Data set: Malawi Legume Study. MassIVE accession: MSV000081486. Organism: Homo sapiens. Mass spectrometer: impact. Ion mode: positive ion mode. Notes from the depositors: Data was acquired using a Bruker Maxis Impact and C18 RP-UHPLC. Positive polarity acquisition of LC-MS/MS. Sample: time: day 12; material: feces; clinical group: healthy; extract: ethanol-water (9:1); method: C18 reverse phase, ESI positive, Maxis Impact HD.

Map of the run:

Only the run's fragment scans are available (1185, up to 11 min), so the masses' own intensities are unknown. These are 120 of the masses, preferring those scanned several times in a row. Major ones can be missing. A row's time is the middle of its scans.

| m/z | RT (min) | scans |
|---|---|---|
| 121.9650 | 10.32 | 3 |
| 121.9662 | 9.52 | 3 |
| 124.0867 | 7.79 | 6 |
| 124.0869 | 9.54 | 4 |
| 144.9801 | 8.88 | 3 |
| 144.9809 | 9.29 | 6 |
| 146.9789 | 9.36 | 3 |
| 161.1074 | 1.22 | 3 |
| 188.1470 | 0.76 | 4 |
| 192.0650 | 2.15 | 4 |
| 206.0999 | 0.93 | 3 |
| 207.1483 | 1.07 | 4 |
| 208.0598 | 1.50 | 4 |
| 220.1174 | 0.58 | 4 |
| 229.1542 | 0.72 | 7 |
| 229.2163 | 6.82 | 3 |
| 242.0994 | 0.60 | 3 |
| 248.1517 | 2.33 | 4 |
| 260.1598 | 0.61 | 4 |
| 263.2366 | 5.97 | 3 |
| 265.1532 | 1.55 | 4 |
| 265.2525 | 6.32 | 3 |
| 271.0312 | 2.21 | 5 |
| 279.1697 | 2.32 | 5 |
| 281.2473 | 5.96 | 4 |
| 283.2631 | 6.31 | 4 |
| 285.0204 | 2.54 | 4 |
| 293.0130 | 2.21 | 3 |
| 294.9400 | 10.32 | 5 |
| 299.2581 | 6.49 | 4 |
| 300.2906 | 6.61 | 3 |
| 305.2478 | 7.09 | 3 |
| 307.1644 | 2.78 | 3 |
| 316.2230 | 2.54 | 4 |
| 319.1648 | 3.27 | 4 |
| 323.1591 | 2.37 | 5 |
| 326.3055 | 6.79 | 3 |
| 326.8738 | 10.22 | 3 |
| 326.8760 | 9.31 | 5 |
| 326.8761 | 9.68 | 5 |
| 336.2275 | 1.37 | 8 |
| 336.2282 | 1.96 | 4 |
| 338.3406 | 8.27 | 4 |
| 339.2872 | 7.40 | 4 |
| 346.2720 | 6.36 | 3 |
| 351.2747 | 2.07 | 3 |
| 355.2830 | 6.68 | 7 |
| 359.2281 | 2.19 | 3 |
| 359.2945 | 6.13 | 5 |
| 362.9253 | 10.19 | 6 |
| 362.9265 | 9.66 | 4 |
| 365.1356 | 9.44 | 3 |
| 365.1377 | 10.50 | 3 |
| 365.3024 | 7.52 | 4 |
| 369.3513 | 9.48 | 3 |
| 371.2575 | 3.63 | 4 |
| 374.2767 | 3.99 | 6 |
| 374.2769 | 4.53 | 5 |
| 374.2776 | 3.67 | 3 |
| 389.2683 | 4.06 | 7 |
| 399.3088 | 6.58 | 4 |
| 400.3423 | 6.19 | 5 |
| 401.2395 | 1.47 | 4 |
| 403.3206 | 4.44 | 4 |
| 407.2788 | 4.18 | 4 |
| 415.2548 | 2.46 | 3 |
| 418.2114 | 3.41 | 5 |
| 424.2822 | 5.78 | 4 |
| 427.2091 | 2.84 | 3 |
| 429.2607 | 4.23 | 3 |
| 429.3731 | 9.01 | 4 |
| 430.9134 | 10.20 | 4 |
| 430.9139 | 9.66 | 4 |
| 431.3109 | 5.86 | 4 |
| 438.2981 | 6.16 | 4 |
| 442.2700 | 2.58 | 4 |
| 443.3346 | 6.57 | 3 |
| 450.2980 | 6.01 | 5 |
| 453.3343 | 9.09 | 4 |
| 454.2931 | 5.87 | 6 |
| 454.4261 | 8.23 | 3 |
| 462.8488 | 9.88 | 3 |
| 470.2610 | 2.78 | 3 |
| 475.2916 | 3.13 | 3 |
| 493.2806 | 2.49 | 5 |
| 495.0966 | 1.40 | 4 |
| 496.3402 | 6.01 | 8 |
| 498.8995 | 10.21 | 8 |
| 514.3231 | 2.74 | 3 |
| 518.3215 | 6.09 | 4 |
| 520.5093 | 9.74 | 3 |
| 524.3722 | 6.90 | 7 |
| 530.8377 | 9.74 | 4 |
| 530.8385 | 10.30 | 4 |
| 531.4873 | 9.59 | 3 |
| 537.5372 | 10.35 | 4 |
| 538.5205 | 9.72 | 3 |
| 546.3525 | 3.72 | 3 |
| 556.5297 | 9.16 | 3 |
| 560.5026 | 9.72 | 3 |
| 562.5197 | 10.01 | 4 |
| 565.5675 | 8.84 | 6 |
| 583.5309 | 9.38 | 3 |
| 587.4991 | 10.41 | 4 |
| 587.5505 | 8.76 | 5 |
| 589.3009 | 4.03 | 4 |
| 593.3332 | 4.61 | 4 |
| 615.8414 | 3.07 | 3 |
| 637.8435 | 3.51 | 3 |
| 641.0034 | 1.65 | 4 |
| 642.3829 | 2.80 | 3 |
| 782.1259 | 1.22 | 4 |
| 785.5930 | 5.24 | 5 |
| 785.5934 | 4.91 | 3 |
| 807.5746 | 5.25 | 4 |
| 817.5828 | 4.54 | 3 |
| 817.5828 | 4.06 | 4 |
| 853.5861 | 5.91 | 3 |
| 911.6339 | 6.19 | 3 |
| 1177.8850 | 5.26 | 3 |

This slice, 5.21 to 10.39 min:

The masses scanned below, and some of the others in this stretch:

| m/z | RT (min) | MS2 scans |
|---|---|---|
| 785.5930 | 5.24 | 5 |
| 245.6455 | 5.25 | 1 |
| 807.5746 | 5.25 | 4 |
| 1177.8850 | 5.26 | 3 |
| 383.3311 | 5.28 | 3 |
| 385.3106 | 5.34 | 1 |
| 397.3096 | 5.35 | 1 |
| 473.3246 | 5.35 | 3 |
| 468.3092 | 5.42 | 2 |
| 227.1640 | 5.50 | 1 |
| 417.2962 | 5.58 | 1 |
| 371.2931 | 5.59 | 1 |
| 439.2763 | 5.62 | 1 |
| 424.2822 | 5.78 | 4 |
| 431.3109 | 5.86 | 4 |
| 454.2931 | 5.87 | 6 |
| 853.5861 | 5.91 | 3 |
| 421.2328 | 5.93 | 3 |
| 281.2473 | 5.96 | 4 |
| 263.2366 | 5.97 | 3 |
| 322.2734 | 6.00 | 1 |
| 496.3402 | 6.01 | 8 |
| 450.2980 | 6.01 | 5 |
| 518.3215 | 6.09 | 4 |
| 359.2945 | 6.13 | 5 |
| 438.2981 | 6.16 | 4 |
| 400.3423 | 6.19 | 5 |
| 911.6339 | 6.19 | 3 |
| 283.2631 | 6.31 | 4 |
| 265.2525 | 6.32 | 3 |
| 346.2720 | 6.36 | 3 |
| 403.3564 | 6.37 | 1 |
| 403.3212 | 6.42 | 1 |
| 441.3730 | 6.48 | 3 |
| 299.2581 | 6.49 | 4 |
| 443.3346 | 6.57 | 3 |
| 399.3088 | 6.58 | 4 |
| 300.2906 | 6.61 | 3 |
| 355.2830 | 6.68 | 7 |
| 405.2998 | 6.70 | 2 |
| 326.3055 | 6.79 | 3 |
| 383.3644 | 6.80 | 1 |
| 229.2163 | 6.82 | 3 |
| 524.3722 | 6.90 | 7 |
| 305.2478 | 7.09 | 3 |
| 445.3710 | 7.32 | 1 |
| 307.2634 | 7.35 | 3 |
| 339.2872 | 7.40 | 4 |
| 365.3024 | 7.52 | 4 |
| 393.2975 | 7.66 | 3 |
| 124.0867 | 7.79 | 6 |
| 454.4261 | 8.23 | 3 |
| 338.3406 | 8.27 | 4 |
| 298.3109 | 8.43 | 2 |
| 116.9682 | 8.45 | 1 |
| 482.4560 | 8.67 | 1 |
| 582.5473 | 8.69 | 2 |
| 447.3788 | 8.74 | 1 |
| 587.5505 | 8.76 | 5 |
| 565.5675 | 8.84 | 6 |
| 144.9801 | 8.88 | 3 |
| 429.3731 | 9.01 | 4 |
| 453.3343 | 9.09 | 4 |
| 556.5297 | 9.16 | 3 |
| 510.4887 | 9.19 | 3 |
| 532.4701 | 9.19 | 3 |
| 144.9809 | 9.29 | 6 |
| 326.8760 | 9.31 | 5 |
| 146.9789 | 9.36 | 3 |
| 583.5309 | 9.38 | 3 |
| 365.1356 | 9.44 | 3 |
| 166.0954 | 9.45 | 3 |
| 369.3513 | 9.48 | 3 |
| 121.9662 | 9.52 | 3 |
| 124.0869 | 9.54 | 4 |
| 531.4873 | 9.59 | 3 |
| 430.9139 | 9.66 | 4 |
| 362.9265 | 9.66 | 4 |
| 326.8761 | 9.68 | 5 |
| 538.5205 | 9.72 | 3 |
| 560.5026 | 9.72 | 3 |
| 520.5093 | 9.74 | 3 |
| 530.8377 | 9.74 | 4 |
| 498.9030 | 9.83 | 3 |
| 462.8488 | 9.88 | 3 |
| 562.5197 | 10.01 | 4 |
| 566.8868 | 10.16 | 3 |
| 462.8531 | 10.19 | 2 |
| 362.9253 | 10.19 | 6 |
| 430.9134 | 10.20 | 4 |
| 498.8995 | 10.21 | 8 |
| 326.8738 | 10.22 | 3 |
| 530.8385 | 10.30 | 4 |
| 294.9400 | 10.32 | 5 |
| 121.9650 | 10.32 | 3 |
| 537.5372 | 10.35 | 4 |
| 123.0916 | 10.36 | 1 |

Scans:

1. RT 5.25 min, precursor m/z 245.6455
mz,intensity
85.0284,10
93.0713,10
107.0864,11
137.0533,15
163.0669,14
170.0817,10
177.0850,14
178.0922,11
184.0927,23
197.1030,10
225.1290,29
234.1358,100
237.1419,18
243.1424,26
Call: No annotation.

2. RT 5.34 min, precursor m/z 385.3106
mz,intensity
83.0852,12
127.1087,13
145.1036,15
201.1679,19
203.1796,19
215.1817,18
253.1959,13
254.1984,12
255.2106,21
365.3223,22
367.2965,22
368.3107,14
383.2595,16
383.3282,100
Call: Ion formula probably C26H41O2+. Some main peaks are unassigned, so the spectrum may be mixed.

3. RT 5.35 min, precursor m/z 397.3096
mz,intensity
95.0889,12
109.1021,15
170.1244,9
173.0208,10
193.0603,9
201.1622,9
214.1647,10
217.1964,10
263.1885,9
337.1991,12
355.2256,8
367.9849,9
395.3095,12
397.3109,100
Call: Ion formula probably C27H41O2+.

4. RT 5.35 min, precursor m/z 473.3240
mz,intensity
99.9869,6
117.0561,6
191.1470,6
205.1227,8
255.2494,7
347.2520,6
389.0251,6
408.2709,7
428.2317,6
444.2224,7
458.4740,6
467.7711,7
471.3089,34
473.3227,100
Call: Ion formula probably C27H46NaO5+. This ion alone may not settle the call.

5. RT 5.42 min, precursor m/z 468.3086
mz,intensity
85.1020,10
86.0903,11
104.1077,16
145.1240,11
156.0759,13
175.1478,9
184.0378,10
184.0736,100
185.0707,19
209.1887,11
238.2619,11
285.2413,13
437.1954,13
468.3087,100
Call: Fragments are those of a lysophosphatidylcholine. Mass fits LPC 14:0, C22H46NO7P, as [M+H]+.
Assigned peaks:
- 85.1020 C6H13+
- 104.1077 C5H14NO+
- 175.1478 C13H19+
- 184.0378 C4H11NO5P+
- 184.0736 C5H15NO4P+
- 285.2413 C17H33O3+
- 468.3087 C22H47NO7P+ precursor

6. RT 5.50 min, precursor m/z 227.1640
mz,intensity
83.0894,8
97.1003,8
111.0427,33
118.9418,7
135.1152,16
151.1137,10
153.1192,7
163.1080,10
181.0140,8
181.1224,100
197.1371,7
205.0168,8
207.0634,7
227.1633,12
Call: Ion formula probably C13H23O3+.
Assigned peaks:
- 97.1003 C7H13+
- 181.1224 C11H17O2+
- 227.1633 C13H23O3+ precursor
Candidates for C13H22O3 [M+H]+, with the chance of each:
- ethyl 6-(2-oxocyclopentyl)hexanoate, CCOC(=O)CCCCCC1CCCC1=O, p=14%
- ethyl 5,5,7-trimethyl-1-oxaspiro[2.5]octane-2-carboxylate, CCOC(=O)C1OC12CC(C)CC(C)(C)C2, p=7%
- ethyl 4,7,7-trimethyl-1-oxaspiro[2.5]octane-2-carboxylate, CCOC(=O)C1OC12CC(C)(C)CCC2C, p=3%
- none of these, p=76%

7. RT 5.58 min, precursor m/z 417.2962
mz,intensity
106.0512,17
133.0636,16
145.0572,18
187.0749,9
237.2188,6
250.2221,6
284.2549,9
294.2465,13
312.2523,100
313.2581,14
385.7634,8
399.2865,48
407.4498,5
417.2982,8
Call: Ion formula probably C21H41N2O6+. A better scan would help confirm this.
Assigned peaks:
- 187.0749 C12H11O2+
- 312.2523 C18H34NO3+
- 399.2865 C21H39N2O5+
- 417.2982 C21H41N2O6+ precursor

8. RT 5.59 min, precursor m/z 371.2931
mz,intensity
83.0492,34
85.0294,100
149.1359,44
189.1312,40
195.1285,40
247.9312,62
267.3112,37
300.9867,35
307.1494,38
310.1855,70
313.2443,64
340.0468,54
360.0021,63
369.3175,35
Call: Ion formula probably C25H39O2+. A better scan would help confirm this. Some main peaks are unassigned, so the spectrum may be mixed.

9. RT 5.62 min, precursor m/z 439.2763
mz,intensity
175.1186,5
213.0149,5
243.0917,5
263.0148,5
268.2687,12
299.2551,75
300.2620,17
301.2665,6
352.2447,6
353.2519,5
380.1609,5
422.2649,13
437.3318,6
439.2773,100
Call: Ion formula probably C21H40N2NaO6+. This ion alone may not settle the call.

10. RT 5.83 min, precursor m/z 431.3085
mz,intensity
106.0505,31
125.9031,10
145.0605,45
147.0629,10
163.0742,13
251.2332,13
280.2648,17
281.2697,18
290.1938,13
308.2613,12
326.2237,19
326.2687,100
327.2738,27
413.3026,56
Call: By mass alone: 145.0605 C5H9N2O3+, 106.0505 C3H8NO3+.

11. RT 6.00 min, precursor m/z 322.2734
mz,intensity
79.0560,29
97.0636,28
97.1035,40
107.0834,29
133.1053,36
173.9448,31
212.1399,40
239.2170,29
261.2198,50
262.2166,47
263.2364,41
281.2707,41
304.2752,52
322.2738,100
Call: Ion formula probably C20H36NO2+.

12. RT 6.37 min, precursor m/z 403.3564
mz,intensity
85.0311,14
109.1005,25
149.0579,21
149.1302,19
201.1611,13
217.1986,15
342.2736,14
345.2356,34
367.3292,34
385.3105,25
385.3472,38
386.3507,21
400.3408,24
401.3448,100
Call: Ion formula probably C27H47O2+. Some main peaks are unassigned, so the spectrum may be mixed.

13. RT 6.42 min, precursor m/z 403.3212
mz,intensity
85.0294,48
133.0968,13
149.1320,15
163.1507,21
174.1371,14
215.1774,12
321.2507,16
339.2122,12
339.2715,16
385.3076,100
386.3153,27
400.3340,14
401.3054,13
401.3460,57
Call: Ion formula probably C26H43O3+.

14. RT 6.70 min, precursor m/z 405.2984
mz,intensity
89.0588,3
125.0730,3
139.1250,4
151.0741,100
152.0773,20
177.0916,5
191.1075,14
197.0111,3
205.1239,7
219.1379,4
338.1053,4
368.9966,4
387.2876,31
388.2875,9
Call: Ion formula probably C25H41O4+. A better scan would help confirm this.

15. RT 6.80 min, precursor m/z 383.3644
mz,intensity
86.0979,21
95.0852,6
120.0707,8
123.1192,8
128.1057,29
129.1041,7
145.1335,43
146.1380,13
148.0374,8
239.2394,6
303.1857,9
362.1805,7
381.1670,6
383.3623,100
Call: Ion formula probably C23H47N2O2+. A better scan would help confirm this.

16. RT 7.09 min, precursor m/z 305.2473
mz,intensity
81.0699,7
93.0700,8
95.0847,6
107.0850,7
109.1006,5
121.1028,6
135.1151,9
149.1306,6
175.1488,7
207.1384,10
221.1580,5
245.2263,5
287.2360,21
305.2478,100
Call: Ion formula C20H33O2+; adduct and structure open.
Assigned peaks:
- 81.0699 C6H9+
- 93.0700 C7H9+
- 95.0847 C7H11+
- 107.0850 C8H11+
- 109.1006 C8H13+
- 175.1488 C13H19+
- 207.1384 C13H19O2+
- 245.2263 C18H29+
- 287.2360 C20H31O+
- 305.2478 C20H33O2+ precursor

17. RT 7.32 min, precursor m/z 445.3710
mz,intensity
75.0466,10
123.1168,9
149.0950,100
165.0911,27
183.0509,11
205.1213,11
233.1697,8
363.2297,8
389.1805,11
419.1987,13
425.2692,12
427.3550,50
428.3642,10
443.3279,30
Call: By mass alone: 123.1168 C9H15+.

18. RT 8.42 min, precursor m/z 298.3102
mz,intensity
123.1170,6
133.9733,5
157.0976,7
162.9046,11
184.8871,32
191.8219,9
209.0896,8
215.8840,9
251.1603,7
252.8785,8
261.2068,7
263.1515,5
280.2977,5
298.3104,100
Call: Ion formula probably C19H40NO+.

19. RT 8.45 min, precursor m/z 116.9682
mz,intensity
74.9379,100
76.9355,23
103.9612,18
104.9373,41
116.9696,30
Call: Likely inorganic or metal-containing ion.

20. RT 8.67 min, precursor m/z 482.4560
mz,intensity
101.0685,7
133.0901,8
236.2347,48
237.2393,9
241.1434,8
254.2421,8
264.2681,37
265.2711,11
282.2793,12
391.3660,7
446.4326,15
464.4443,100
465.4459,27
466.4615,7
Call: Lipid: Cer 18:1;O2/12:0 (C30H59NO3, [M+H]+). Double-bond positions are not determined.
Assigned peaks:
- 264.2681 C18H34N+
- 282.2793 C18H36NO+
- 464.4443 C30H58NO2+

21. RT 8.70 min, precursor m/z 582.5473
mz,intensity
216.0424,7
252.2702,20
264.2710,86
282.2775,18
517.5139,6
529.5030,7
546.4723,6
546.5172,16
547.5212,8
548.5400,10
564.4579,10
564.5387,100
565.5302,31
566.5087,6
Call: Ion formula C36H72NO4+; adduct and structure open. A better scan would help confirm this.

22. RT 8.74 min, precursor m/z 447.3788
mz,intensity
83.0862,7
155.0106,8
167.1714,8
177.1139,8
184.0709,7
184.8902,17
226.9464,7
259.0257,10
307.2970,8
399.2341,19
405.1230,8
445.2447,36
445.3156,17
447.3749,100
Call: By mass alone: 83.0862 C6H11+.

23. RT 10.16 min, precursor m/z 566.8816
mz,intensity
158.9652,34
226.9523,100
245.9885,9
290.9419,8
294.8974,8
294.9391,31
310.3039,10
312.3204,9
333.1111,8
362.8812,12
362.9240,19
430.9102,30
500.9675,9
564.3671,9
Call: Likely inorganic or metal-containing ion. A better scan would help confirm this.

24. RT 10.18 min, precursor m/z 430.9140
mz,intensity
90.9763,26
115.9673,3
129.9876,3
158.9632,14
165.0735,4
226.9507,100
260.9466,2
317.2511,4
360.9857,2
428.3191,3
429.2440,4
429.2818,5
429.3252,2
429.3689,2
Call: Likely salt cluster ion.

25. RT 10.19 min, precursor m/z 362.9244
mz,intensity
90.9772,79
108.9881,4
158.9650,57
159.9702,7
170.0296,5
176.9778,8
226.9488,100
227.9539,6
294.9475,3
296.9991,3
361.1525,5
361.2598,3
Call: Likely salt cluster ion.

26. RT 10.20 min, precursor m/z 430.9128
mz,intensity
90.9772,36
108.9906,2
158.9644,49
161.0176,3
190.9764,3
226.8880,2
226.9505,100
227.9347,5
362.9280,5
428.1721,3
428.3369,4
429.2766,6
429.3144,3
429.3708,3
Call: Likely salt cluster ion.

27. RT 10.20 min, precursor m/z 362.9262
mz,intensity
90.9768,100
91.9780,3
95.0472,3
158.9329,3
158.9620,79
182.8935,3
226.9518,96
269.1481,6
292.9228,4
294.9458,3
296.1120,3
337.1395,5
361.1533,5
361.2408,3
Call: Likely salt cluster ion.

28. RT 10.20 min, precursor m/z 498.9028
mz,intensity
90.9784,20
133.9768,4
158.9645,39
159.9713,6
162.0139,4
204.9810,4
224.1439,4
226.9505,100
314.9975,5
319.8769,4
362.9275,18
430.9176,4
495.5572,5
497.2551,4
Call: Likely salt cluster ion.

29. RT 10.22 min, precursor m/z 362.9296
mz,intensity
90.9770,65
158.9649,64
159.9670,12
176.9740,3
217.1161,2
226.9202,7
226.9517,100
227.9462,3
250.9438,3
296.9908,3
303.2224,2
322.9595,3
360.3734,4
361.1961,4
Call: Likely salt cluster ion.

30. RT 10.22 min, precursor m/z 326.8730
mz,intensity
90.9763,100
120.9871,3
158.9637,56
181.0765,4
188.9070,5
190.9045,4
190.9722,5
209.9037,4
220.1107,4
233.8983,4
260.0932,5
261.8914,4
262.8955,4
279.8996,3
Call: Likely salt cluster ion: C2H6O6Cl2Na4K+.

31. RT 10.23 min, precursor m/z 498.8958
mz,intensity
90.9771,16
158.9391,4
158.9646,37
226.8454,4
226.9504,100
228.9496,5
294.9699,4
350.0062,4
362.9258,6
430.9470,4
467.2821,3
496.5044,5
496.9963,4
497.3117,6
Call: Likely inorganic or metal-containing ion.

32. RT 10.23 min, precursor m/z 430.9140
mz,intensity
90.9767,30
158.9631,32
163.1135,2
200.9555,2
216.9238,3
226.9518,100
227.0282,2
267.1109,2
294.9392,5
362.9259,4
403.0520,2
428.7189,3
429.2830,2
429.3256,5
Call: Likely salt cluster ion.

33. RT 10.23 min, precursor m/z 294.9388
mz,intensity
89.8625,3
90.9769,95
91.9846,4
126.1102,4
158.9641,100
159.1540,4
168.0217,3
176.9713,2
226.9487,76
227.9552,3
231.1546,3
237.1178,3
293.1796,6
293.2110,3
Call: Likely salt cluster ion.

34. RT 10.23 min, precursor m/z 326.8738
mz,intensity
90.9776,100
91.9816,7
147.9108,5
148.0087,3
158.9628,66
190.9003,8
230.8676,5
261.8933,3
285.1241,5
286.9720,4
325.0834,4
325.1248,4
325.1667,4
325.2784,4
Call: Likely inorganic or metal-containing ion.

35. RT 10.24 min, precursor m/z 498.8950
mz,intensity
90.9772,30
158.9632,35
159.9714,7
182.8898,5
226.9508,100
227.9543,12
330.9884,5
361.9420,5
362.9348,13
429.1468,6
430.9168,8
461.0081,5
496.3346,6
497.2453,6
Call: Likely inorganic or metal-containing ion.

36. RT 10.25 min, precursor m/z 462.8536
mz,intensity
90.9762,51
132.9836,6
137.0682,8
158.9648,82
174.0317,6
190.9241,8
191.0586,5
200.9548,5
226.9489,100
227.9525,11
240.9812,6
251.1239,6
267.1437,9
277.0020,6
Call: Likely inorganic or metal-containing ion.

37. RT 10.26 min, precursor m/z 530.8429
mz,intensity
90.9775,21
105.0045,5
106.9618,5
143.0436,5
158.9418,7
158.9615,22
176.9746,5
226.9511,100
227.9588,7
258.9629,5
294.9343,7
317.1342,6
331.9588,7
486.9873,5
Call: Likely inorganic or metal-containing ion.

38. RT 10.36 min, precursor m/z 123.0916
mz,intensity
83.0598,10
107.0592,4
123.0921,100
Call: Ion C7H11N2+, likely [M+H]+ of C7H10N2; structure open. A better scan would help confirm this.
Assigned peaks:
- 83.0598 C4H7N2+
- 123.0921 C7H11N2+ precursor
Candidates, with the chance of each:
- 2-Ethyl-3-methylpyrazine, 9CI, CCc1nccnc1C as [M+H]+, p=32%
- 1-cyclopropyl-1-methylpyrazol-1-ium, C[N+]1(C2CC2)C=CC=N1 as [M]+, p=5%
- none of these, p=63%

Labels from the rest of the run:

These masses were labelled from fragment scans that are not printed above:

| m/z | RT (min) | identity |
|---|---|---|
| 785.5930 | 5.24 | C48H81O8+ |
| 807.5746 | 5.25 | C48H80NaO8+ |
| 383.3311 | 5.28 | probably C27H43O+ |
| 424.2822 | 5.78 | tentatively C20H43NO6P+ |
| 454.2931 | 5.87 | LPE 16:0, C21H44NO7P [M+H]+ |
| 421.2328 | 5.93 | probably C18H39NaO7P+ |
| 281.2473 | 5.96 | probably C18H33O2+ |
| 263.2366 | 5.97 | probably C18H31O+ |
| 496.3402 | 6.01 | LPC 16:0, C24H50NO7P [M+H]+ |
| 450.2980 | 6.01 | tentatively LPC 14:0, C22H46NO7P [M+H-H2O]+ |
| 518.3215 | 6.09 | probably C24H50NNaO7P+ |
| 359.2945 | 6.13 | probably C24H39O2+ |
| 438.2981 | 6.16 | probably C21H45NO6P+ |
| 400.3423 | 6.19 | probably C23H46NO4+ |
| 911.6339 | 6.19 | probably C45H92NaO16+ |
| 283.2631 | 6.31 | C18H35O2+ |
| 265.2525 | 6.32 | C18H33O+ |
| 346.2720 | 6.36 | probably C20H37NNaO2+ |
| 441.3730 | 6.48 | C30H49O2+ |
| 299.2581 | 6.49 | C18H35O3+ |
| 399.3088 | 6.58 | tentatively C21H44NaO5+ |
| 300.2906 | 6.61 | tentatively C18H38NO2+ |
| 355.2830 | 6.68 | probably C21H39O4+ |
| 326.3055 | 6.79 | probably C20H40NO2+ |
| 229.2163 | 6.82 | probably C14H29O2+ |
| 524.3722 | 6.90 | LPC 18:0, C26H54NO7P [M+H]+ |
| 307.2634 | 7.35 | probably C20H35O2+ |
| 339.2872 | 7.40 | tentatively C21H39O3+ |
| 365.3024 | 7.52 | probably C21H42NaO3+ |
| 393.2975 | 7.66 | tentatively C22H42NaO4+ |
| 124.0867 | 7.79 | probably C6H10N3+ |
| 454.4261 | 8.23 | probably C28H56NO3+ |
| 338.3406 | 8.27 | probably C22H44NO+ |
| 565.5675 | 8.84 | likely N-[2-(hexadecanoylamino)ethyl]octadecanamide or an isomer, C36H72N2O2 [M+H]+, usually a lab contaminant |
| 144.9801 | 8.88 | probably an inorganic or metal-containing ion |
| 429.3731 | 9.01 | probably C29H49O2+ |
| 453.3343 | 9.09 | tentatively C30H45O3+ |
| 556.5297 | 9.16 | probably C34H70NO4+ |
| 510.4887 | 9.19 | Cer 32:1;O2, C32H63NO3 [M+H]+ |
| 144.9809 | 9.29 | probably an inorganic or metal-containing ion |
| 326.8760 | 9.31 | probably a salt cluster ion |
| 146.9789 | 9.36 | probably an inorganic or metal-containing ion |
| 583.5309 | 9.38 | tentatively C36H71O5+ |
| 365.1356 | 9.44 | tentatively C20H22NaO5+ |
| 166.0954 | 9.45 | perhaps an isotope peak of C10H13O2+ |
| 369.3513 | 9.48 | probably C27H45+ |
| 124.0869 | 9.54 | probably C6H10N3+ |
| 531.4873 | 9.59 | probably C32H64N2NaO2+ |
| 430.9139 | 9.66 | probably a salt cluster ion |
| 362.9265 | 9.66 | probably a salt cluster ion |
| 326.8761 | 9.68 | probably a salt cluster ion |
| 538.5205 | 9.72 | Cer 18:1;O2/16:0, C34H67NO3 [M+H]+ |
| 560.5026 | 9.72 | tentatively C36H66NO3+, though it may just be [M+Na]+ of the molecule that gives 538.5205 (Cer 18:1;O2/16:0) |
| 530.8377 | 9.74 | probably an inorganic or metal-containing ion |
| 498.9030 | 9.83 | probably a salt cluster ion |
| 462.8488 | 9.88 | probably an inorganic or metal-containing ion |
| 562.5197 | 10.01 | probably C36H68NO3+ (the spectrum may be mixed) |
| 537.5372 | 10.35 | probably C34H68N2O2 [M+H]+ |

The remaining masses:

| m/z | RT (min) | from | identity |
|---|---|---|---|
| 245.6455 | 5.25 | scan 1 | no label |
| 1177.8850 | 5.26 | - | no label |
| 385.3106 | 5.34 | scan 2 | tentatively C26H41O2+ (the spectrum may be mixed) |
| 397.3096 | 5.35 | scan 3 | tentatively C27H41O2+ |
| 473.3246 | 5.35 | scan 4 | tentatively C27H46NaO5+ |
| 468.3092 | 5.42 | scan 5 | LPC 14:0, C22H46NO7P [M+H]+ |
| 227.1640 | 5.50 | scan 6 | tentatively C13H23O3+ |
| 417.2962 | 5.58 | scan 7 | tentatively C21H41N2O6+ |
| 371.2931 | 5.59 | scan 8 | tentatively C25H39O2+ (the spectrum may be mixed) |
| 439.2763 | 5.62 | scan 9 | tentatively C21H40N2NaO6+ |
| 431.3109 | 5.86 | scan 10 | no label |
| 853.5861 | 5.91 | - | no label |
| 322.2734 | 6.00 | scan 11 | tentatively C20H36NO2+ |
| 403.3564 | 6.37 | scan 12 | tentatively C27H47O2+ (the spectrum may be mixed) |
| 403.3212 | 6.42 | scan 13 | tentatively C26H43O3+ |
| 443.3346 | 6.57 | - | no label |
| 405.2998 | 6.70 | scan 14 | tentatively C25H41O4+ |
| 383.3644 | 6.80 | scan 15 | tentatively C23H47N2O2+ |
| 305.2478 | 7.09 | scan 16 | C20H33O2+ |
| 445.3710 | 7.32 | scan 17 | no label |
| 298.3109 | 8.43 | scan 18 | tentatively C19H40NO+ |
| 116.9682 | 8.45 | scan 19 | probably an inorganic or metal-containing ion |
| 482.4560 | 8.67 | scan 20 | Cer 18:1;O2/12:0, C30H59NO3 [M+H]+ |
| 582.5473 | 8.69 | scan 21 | probably C36H72NO4+ |
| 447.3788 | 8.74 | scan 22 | no label |
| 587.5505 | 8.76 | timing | probably [M+Na]+ of the molecule that gives 565.5675 (likely N-[2-(hexadecanoylamino)ethyl]octadecanamide or an isomer), usually a lab contaminant |
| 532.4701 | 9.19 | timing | probably [M+Na]+ of the molecule that gives 510.4887 (Cer 32:1;O2) |
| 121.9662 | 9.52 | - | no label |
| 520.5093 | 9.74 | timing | probably [M+H-H2O]+ of the molecule that gives 538.5205 (Cer 18:1;O2/16:0) |
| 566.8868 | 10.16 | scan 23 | probably an inorganic or metal-containing ion |
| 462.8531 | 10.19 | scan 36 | probably an inorganic or metal-containing ion |
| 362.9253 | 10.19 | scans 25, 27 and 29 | probably a salt cluster ion |
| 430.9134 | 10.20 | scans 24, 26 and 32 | probably a salt cluster ion |
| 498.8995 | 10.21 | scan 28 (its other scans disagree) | probably a salt cluster ion |
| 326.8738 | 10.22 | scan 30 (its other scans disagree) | probably a salt cluster ion |
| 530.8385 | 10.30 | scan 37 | probably an inorganic or metal-containing ion |
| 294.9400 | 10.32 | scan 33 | probably a salt cluster ion |
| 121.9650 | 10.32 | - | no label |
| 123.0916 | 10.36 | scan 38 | probably C7H10N2 [M+H]+ |

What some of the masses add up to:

- At 8.84 min, 2 masses probably come from one molecule, likely N-[2-(hexadecanoylamino)ethyl]octadecanamide or an isomer (C36H72N2O2), usually a lab contaminant: 565.5675 [M+H]+ and 587.5505 [M+Na]+.
- At 9.19 min, 2 masses probably come from one molecule, Cer 32:1;O2 (C32H63NO3): 510.4887 [M+H]+ and 532.4701 [M+Na]+.
- At 9.72 min, 2 masses probably come from one molecule, Cer 18:1;O2/16:0 (C34H67NO3): 538.5205 [M+H]+ and 520.5093 [M+H-H2O]+.